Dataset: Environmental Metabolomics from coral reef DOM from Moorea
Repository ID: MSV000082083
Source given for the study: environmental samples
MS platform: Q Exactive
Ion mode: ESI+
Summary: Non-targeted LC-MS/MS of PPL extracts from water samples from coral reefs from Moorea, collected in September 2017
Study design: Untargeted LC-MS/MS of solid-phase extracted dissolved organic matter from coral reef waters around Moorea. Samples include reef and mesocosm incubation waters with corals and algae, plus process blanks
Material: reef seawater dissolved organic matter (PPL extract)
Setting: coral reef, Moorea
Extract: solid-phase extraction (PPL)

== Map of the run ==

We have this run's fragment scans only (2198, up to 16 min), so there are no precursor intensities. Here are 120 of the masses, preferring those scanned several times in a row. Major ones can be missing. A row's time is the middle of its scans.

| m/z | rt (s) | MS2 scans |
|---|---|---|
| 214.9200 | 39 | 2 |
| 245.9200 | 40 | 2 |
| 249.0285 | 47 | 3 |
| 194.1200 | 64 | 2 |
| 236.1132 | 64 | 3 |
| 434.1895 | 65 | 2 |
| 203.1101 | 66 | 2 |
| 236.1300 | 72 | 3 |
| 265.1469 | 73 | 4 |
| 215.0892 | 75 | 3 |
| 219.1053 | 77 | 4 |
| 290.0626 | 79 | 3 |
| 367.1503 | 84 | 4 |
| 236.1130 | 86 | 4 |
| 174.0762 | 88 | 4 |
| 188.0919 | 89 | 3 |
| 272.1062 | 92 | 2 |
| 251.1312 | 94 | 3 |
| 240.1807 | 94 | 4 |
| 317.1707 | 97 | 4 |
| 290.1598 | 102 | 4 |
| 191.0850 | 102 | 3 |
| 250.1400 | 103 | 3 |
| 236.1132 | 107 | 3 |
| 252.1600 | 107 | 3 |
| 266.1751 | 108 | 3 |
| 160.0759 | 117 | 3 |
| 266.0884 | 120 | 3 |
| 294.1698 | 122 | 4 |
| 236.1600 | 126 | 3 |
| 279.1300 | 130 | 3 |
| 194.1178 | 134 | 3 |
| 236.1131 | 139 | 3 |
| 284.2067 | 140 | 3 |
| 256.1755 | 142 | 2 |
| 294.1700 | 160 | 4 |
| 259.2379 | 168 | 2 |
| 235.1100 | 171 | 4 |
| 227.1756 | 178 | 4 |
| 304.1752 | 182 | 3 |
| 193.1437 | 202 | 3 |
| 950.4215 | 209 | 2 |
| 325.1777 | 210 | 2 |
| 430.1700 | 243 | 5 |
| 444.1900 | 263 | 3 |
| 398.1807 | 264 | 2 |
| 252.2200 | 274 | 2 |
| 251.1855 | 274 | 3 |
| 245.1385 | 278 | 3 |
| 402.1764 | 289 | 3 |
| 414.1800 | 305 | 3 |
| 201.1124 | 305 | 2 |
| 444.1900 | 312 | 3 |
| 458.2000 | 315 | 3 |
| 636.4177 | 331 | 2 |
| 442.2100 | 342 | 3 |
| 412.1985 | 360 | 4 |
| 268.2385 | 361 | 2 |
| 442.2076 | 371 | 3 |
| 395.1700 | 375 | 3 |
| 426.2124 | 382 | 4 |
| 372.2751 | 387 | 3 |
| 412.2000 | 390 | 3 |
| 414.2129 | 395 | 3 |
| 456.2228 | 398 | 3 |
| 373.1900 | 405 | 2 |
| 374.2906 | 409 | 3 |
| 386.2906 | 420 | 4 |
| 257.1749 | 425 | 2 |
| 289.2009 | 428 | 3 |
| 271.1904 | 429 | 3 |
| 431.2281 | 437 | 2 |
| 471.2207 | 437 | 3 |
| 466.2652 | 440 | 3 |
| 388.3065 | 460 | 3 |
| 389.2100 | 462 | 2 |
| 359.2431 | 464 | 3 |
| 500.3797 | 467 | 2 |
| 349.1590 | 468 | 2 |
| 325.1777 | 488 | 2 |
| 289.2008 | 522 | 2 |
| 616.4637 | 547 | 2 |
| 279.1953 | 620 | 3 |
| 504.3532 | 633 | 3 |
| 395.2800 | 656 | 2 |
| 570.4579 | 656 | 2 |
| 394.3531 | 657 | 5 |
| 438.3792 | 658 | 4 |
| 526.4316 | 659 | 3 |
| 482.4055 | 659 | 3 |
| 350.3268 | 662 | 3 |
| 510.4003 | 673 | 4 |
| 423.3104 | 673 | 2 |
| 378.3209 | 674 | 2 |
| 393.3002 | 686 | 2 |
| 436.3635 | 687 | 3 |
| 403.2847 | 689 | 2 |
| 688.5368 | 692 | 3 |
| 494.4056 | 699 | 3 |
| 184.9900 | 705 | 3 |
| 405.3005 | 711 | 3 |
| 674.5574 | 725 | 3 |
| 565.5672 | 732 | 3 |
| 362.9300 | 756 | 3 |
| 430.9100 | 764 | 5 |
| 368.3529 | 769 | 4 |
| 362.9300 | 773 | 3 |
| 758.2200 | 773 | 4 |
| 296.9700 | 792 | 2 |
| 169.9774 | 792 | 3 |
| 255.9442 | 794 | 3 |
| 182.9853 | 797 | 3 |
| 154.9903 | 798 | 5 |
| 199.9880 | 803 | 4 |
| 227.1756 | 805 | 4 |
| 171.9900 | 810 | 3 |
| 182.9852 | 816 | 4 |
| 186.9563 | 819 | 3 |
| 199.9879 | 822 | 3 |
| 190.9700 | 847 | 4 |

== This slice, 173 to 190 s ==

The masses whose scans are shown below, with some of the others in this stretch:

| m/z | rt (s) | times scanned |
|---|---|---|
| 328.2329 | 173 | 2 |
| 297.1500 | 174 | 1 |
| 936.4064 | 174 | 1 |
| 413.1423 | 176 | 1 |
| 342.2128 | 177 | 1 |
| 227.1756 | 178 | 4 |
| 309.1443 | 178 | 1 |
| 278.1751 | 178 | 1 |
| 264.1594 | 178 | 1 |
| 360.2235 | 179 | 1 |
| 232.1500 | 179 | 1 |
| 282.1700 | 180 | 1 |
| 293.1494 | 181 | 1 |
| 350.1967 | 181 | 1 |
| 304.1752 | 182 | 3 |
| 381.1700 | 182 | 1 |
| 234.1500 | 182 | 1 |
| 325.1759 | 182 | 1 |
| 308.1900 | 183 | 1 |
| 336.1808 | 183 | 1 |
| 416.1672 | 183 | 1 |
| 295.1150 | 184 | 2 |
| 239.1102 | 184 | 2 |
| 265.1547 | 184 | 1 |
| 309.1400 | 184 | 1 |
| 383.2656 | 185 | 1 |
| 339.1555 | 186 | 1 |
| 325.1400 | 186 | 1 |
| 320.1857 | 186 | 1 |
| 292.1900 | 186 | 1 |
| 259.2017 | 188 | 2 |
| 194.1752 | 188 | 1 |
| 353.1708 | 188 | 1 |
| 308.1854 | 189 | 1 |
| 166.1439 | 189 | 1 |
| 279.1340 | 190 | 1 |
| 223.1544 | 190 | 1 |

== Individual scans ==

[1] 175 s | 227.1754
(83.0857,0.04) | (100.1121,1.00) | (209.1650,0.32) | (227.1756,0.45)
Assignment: The ion is C12H23N2O2+.
Assigned peaks:
- m/z 227.1756 C12H23N2O2+ precursor
- m/z 209.1650 C12H21N2O+ (H2O lost)
- m/z 100.1121 C6H14N+
- m/z 83.0857 C6H11+

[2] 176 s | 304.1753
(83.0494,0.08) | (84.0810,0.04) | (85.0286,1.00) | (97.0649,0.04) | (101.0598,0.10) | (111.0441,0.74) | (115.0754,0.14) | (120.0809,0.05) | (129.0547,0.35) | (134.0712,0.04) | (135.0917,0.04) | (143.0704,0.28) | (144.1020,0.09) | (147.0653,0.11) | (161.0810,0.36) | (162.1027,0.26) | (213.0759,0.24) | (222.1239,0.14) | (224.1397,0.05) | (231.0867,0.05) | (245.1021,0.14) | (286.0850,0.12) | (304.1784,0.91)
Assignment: Level 3: CAR 7:1;O2 | C14H25NO6 | [M+H]+.
Assigned peaks:
- m/z 304.1784 C14H26NO6+ precursor
- m/z 245.1021 C11H17O6+ (C3H9N lost)
- m/z 231.0867 C10H15O6+ (C4H11N lost)
- m/z 161.0810 C7H13O4+
- m/z 147.0653 C6H11O4+
- m/z 144.1020 C7H14NO2+
- m/z 143.0704 C7H11O3+
- m/z 129.0547 C6H9O3+
- m/z 120.0809 C8H10N+
- m/z 115.0754 C6H11O2+
- m/z 111.0441 C6H7O2+
- m/z 101.0598 C5H9O2+
- m/z 85.0286 C4H5O2+
- m/z 84.0810 C5H10N+
- m/z 83.0494 C5H7O+

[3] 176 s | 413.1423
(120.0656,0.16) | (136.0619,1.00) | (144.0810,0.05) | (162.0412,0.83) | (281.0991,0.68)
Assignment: N6-Threonylcarbamoyladenosine, C15H20N6O8, [M+H]+, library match (level 2). SMILES CC(O)C(NC(=O)Nc1ncnc2c1ncn2C1OC(CO)C(O)C1O)C(=O)O. Compound class: Nucleosides, nucleotides, and analogues / Purine nucleosides.
Assigned peaks:
- m/z 281.0991 C10H13N6O4+ from *n1cnc2c(NC(=O)NC(C(=O)O)C(C)O)ncnc21
- m/z 162.0412 C6H4N5O+
- m/z 136.0619 C5H6N5+ protonated adenine
- m/z 120.0656 C4H10NO3+ from *NC(C(=O)O)C(C)O

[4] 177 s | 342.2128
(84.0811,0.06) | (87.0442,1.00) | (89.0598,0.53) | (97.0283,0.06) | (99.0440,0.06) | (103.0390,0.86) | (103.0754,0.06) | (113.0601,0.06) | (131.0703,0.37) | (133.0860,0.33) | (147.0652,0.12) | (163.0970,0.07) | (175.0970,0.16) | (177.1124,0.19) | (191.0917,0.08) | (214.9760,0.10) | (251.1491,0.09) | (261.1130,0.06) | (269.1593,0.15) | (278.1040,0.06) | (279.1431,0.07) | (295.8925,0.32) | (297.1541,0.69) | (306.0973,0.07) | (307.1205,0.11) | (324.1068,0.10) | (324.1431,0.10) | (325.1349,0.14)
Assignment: Likely formula C14H28O8 ([M+NH4]+, ion C14H32NO8+).
Assigned peaks:
- m/z 297.1541 C12H25O8+ (C2H7N lost)
- m/z 279.1431 C12H23O7+
- m/z 269.1593 C11H25O7+ (C3H7NO lost)
- m/z 251.1491 C11H23O6+ (C3H9NO2 lost)
- m/z 177.1124 C8H17O4+
- m/z 175.0970 C8H15O4+
- m/z 163.0970 C7H15O4+
- m/z 147.0652 C6H11O4+
- m/z 133.0860 C6H13O3+
- m/z 131.0703 C6H11O3+
- m/z 113.0601 C6H9O2+
- m/z 103.0754 C5H11O2+
- m/z 103.0390 C4H7O3+
- m/z 99.0440 C5H7O2+
- m/z 97.0283 C5H5O2+
- m/z 89.0598 C4H9O2+
- m/z 87.0442 C4H7O2+
Candidates for C14H28O8 [M+NH4]+, with the chance of each:
- CCOC(=O)COCCOCCOCCOCCOCCO (0.12)
- formylmethyl hexaethylene glycol, O=CCOCCOCCOCCOCCOCCOCCO (0.09)
- something else (0.79)

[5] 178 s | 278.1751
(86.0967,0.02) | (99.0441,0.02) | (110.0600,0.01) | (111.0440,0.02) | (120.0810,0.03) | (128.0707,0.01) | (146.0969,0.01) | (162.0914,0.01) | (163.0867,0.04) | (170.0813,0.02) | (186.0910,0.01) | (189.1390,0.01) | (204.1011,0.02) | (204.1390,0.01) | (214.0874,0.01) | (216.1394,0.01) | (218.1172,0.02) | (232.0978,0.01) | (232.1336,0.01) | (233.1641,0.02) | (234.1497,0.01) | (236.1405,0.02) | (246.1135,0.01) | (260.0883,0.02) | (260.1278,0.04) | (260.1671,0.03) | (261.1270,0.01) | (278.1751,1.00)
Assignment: Best ion formula, uncertain: C16H24NO3+.
Assigned peaks:
- m/z 278.1751 C16H24NO3+ precursor
- m/z 236.1405 C14H20O3+•
- m/z 234.1497 C14H20NO2+ (C2H4O lost)
- m/z 232.1336 C14H18NO2+ (C2H6O lost)
- m/z 218.1172 C13H16NO2+ (C3H8O lost)
- m/z 216.1394 C14H18NO+ (C2H6O2 lost)
- m/z 204.1390 C13H18NO+ (C3H6O2 lost)
- m/z 170.0813 C8H12NO3+
- m/z 162.0914 C10H12NO+
- m/z 146.0969 C10H12N+
- m/z 128.0707 C6H10NO2+
- m/z 120.0810 C8H10N+
- m/z 111.0440 C6H7O2+
- m/z 110.0600 C6H8NO+
- m/z 99.0441 C5H7O2+
- m/z 86.0967 C5H12N+

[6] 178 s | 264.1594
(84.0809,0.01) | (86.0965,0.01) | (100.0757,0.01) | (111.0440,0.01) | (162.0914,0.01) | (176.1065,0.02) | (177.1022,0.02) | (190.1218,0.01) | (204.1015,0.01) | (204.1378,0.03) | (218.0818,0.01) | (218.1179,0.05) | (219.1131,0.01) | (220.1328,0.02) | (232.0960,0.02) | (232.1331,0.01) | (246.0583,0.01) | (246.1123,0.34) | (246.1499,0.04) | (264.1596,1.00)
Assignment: The ion is C15H22NO3+.

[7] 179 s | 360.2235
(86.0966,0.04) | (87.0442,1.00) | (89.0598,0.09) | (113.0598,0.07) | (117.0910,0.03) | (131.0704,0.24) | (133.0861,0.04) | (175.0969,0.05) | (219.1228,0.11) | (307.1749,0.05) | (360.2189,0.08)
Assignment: Best ion formula, uncertain: C14H34NO9+. This ion alone may not settle the call.
Assigned peaks:
- m/z 360.2189 C14H34NO9+ precursor
- m/z 307.1749 C14H27O7+ (2 H2O + NH3 lost)
- m/z 175.0969 C8H15O4+
- m/z 133.0861 C6H13O3+
- m/z 131.0704 C6H11O3+
- m/z 113.0598 C6H9O2+
- m/z 89.0598 C4H9O2+
- m/z 87.0442 C4H7O2+

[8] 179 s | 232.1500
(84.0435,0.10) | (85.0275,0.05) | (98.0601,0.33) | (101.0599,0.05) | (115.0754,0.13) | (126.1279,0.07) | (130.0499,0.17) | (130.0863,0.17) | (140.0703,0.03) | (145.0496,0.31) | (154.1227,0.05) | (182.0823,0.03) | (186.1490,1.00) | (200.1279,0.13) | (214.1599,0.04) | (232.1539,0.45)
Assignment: No confident formula. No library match.

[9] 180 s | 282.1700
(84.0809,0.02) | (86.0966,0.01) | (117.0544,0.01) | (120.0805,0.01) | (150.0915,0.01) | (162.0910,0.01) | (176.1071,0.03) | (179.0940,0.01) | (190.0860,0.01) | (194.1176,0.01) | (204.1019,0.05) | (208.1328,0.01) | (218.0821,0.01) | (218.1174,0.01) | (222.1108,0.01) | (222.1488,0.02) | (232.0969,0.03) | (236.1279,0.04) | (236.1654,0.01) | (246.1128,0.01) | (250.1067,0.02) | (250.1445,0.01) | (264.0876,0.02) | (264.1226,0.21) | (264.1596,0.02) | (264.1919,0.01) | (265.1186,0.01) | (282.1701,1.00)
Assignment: Likely formula C15H23NO4 ([M+H]+, ion C15H24NO4+).

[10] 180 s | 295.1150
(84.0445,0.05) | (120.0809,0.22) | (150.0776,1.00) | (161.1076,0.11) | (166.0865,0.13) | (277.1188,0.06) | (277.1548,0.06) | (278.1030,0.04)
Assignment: Likely formula C11H14N6O4 ([M+H]+, ion C11H15N6O4+). A better scan would help confirm this.
Assigned peaks:
- m/z 150.0776 C6H8N5+
- m/z 120.0809 C8H10N+
- m/z 84.0445 C4H6NO+
Candidates for C11H14N6O4 [M+H]+, with the chance of each:
- COC(=O)C(NC(=O)Nc1ncnc2nc[nH]c12)C(C)O (in silico) (0.17)
- something else (0.83)

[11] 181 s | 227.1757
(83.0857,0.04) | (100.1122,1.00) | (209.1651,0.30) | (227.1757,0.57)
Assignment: The ion is C12H23N2O2+.
Assigned peaks:
- m/z 227.1757 C12H23N2O2+ precursor
- m/z 209.1651 C12H21N2O+ (H2O lost)
- m/z 100.1122 C6H14N+
- m/z 83.0857 C6H11+

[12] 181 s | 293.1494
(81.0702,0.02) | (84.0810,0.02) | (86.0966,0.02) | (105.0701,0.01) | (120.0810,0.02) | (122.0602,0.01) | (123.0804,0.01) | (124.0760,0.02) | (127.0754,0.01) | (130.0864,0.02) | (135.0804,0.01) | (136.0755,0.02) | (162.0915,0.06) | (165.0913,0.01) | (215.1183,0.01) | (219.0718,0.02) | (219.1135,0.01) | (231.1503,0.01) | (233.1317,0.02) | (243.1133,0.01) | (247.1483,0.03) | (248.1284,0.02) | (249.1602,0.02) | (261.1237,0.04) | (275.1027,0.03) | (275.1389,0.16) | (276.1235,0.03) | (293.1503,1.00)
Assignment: The ion is C15H21N2O4+.
Assigned peaks:
- m/z 293.1503 C15H21N2O4+ precursor
- m/z 276.1235 C15H18NO4+ (NH3 lost)
- m/z 275.1389 C15H19N2O3+ (H2O lost)
- m/z 261.1237 C14H17N2O3+ (CH4O lost)
- m/z 249.1602 C14H21N2O2+ (CO2 lost)
- m/z 248.1284 C14H18NO3+ (CH3NO lost)
- m/z 243.1133 C14H15N2O2+
- m/z 231.1503 C14H19N2O+ (CH2O3 lost)
- m/z 219.1135 C12H15N2O2+ (C3H6O2 lost)
- m/z 215.1183 C13H15N2O+ (C2H6O3 lost)
- m/z 165.0913 C10H13O2+
- m/z 162.0915 C10H12NO+
- m/z 136.0755 C8H10NO+
- m/z 135.0804 C9H11O+
- m/z 130.0864 C6H12NO2+
- m/z 127.0754 C7H11O2+
- m/z 124.0760 C7H10NO+
- m/z 123.0804 C8H11O+
- m/z 122.0602 C7H8NO+
- m/z 120.0810 C8H10N+
- m/z 105.0701 C8H9+
- m/z 86.0966 C5H12N+
- m/z 84.0810 C5H10N+
- m/z 81.0702 C6H9+

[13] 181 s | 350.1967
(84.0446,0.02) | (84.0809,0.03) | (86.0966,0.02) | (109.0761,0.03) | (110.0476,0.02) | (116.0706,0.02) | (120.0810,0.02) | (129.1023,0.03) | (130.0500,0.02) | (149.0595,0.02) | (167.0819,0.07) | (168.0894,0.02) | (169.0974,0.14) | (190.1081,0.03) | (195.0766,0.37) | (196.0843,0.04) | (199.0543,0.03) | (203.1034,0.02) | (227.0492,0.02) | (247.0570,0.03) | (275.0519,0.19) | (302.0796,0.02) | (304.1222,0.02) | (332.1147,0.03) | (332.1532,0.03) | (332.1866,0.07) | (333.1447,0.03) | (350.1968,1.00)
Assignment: Best ion formula, uncertain: C19H28NO5+. A better scan would help confirm this.

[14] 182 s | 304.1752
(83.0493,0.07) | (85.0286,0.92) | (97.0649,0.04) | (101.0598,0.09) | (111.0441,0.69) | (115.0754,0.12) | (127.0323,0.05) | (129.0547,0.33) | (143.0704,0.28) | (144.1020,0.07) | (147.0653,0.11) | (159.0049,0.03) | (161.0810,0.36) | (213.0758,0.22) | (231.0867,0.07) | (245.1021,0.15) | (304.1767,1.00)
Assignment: [M+H]+ of CAR 7:1;O2, C14H25NO6 (rule-based lipid annotation).
Assigned peaks:
- m/z 304.1767 C14H26NO6+ precursor
- m/z 245.1021 C11H17O6+ (C3H9N lost)
- m/z 231.0867 C10H15O6+ (C4H11N lost)
- m/z 161.0810 C7H13O4+
- m/z 147.0653 C6H11O4+
- m/z 144.1020 C7H14NO2+
- m/z 143.0704 C7H11O3+
- m/z 129.0547 C6H9O3+
- m/z 115.0754 C6H11O2+
- m/z 111.0441 C6H7O2+
- m/z 101.0598 C5H9O2+
- m/z 97.0649 C6H9O+
- m/z 85.0286 C4H5O2+
- m/z 83.0493 C5H7O+

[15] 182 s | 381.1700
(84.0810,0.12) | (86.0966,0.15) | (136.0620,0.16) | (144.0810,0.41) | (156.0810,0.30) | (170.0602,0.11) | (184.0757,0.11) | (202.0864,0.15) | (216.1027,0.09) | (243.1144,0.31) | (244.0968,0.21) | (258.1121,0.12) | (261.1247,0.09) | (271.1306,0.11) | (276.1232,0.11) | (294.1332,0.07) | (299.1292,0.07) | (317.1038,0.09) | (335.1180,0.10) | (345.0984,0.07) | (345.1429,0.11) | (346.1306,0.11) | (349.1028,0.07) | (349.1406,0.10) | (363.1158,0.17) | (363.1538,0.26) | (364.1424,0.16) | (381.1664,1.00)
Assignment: Probably not a sample metabolite as such: calcium adduct ion, CaC17H29N2O5+.

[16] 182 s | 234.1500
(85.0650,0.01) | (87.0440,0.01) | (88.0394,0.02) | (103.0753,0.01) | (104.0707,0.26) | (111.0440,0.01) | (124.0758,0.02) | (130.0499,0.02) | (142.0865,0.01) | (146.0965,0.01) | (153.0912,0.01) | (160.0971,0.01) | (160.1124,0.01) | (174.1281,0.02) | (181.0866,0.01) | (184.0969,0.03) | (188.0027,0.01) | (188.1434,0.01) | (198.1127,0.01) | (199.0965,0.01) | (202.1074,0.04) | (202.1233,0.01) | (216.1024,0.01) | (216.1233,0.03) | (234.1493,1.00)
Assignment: Best ion formula, uncertain: C14H20NO2+.
Assigned peaks:
- m/z 234.1493 C14H20NO2+ precursor
- m/z 202.1233 C13H16NO+ (CH4O lost)
- m/z 188.1434 C13H18N+ (CH2O2 lost)
- m/z 174.1281 C12H16N+ (C2H4O2 lost)
- m/z 160.1124 C11H14N+ (C3H6O2 lost)
- m/z 146.0965 C10H12N+ (C4H8O2 lost)
- m/z 142.0865 C7H12NO2+ (C7H8 lost)
- m/z 124.0758 C7H10NO+
- m/z 111.0440 C6H7O2+
- m/z 104.0707 C4H10NO2+
- m/z 88.0394 C3H6NO2+
- m/z 85.0650 C5H9O+

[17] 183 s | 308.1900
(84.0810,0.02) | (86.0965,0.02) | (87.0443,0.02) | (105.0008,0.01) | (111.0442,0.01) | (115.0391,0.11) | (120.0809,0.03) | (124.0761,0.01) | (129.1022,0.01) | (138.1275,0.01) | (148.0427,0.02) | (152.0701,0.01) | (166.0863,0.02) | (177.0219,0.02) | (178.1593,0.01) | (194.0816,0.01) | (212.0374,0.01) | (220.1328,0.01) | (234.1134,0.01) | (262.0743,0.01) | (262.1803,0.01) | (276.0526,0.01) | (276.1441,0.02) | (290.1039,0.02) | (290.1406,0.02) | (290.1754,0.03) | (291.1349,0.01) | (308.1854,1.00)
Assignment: Low-mass fragments fit 138.1275 C9H16N+, 120.0809 C8H10N+, 87.0443 C4H7O2+, 86.0965 C5H12N+, 84.0810 C5H10N+. Often a marker: 120.0809 (phenylalanine immonium), 86.0965 (leucine or isoleucine immonium), 84.0810 (lysine or pipecolate immonium); isomers are possible. Tentative formulas, best first: C14H30NO4S+ 0.13. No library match.

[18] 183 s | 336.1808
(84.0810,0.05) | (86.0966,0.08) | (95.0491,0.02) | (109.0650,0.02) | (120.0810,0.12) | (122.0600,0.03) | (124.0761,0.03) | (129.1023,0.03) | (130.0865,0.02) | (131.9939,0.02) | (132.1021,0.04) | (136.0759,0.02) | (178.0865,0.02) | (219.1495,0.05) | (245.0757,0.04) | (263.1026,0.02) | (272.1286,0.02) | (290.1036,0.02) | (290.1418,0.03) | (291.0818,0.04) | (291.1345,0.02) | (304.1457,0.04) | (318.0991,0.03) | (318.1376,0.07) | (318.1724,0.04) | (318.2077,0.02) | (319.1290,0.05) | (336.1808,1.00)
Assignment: Likely formula C18H25NO5 ([M+H]+, ion C18H26NO5+).

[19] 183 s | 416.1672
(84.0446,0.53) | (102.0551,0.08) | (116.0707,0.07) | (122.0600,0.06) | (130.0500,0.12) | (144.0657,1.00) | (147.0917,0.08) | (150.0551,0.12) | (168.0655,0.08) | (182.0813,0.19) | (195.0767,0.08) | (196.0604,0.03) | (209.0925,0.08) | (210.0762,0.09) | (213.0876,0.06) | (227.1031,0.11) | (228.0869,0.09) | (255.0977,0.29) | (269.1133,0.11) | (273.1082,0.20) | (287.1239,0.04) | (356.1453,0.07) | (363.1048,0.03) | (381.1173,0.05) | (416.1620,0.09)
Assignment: Tentative formulas, best first: C17H26N3O9+ 0.87. The first would be C17H25N3O9 as [M+H]+. Assuming C17H26N3O9+: peaks explained: 356.1453 C15H22N3O7+, 273.1082 C11H17N2O6+, 269.1133 C12H17N2O5+, 255.0977 C11H15N2O5+, 228.0869 C10H14NO5+, 227.1031 C10H15N2O4+, 213.0876 C9H13N2O4+, 210.0762 C10H12NO4+, 209.0925 C10H13N2O3+, 195.0767 C9H11N2O3+, 182.0813 C9H12NO3+, 168.0655 C8H10NO3+, 150.0551 C8H8NO2+, 147.0917 C9H11N2+, 144.0657 C6H10NO3+, 130.0500 C5H8NO3+, 122.0600 C7H8NO+, 116.0707 C5H10NO2+, 102.0551 C4H8NO2+, 84.0446 C4H6NO+. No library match.

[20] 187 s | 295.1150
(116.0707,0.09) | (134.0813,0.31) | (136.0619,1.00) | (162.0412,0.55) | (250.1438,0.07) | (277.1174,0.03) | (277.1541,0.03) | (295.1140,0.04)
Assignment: Likely formula C11H14N6O4 ([M+H]+, ion C11H15N6O4+).
Assigned peaks:
- m/z 295.1140 C11H15N6O4+ precursor
- m/z 162.0412 C6H4N5O+
- m/z 136.0619 C5H6N5+
- m/z 134.0813 C5H12NO3+
- m/z 116.0707 C5H10NO2+
Candidates for C11H14N6O4 [M+H]+, with the chance of each:
- COC(=O)C(NC(=O)Nc1ncnc2nc[nH]c12)C(C)O (in silico) (0.21)
- something else (0.79)

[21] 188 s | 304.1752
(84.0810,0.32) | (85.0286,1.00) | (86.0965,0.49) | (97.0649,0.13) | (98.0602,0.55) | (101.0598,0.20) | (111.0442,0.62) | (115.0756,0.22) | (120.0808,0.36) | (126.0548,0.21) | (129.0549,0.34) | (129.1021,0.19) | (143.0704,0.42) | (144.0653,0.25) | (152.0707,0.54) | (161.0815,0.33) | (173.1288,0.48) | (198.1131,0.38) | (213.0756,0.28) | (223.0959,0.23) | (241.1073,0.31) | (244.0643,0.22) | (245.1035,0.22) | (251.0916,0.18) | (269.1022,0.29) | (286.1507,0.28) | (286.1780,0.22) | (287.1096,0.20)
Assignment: Likely formula C14H25NO6 ([M+H]+, ion C14H26NO6+).
Assigned peaks:
- m/z 241.1073 C12H17O5+
- m/z 223.0959 C12H15O4+
- m/z 198.1131 C10H16NO3+
- m/z 161.0815 C7H13O4+
- m/z 152.0707 C8H10NO2+
- m/z 144.0653 C6H10NO3+
- m/z 143.0704 C7H11O3+
- m/z 129.0549 C6H9O3+
- m/z 126.0548 C6H8NO2+
- m/z 120.0808 C8H10N+
- m/z 115.0756 C6H11O2+
- m/z 111.0442 C6H7O2+
- m/z 101.0598 C5H9O2+
- m/z 98.0602 C5H8NO+
- m/z 97.0649 C6H9O+
- m/z 86.0965 C5H12N+
- m/z 85.0286 C4H5O2+
- m/z 84.0810 C5H10N+

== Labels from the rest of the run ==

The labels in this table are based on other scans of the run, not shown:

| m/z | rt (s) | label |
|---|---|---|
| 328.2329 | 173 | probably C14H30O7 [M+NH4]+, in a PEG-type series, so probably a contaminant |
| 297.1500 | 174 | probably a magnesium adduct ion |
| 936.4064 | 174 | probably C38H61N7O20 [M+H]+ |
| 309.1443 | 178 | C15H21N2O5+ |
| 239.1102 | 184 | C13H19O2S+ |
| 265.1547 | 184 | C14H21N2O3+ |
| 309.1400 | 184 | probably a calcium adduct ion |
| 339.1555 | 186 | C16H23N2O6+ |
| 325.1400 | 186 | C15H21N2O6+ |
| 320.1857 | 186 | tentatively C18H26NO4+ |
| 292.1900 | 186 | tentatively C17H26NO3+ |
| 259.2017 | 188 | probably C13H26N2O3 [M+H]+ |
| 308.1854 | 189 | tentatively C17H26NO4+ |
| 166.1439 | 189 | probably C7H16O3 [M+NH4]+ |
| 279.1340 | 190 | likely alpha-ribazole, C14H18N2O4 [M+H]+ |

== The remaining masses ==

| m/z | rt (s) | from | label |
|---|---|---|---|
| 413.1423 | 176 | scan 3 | putatively N6-Threonylcarbamoyladenosine, C15H20N6O8 [M+H]+ |
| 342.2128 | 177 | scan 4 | probably C14H28O8 [M+NH4]+ |
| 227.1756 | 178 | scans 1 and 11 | C12H23N2O2+ |
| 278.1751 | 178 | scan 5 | tentatively C16H24NO3+ |
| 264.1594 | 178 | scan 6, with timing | probably [M+H-H2O]+ of the molecule that gives 282.1700 (C15H23NO4) |
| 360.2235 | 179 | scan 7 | tentatively C14H34NO9+ |
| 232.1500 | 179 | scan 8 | no label |
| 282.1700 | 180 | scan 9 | probably C15H23NO4 [M+H]+ |
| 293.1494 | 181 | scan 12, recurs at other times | C15H21N2O4+ (perhaps background, or a peak's tail) |
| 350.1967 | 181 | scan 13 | tentatively C19H28NO5+ |
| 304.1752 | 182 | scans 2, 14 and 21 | CAR 7:1;O2, C14H25NO6 [M+H]+ |
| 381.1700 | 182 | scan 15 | probably a calcium adduct ion |
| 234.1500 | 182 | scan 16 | tentatively C14H20NO2+ |
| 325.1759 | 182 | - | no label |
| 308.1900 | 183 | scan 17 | no label |
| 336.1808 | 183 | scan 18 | probably C18H25NO5 [M+H]+ |
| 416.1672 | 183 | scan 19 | no label |
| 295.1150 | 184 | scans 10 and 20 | probably C11H14N6O4 [M+H]+ |
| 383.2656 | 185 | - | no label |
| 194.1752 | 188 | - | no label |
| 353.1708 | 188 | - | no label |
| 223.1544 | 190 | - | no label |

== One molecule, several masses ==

- At 180 s, 2 masses probably come from one molecule, C15H23NO4: 282.1700 [M+H]+ and 264.1594 [M+H-H2O]+.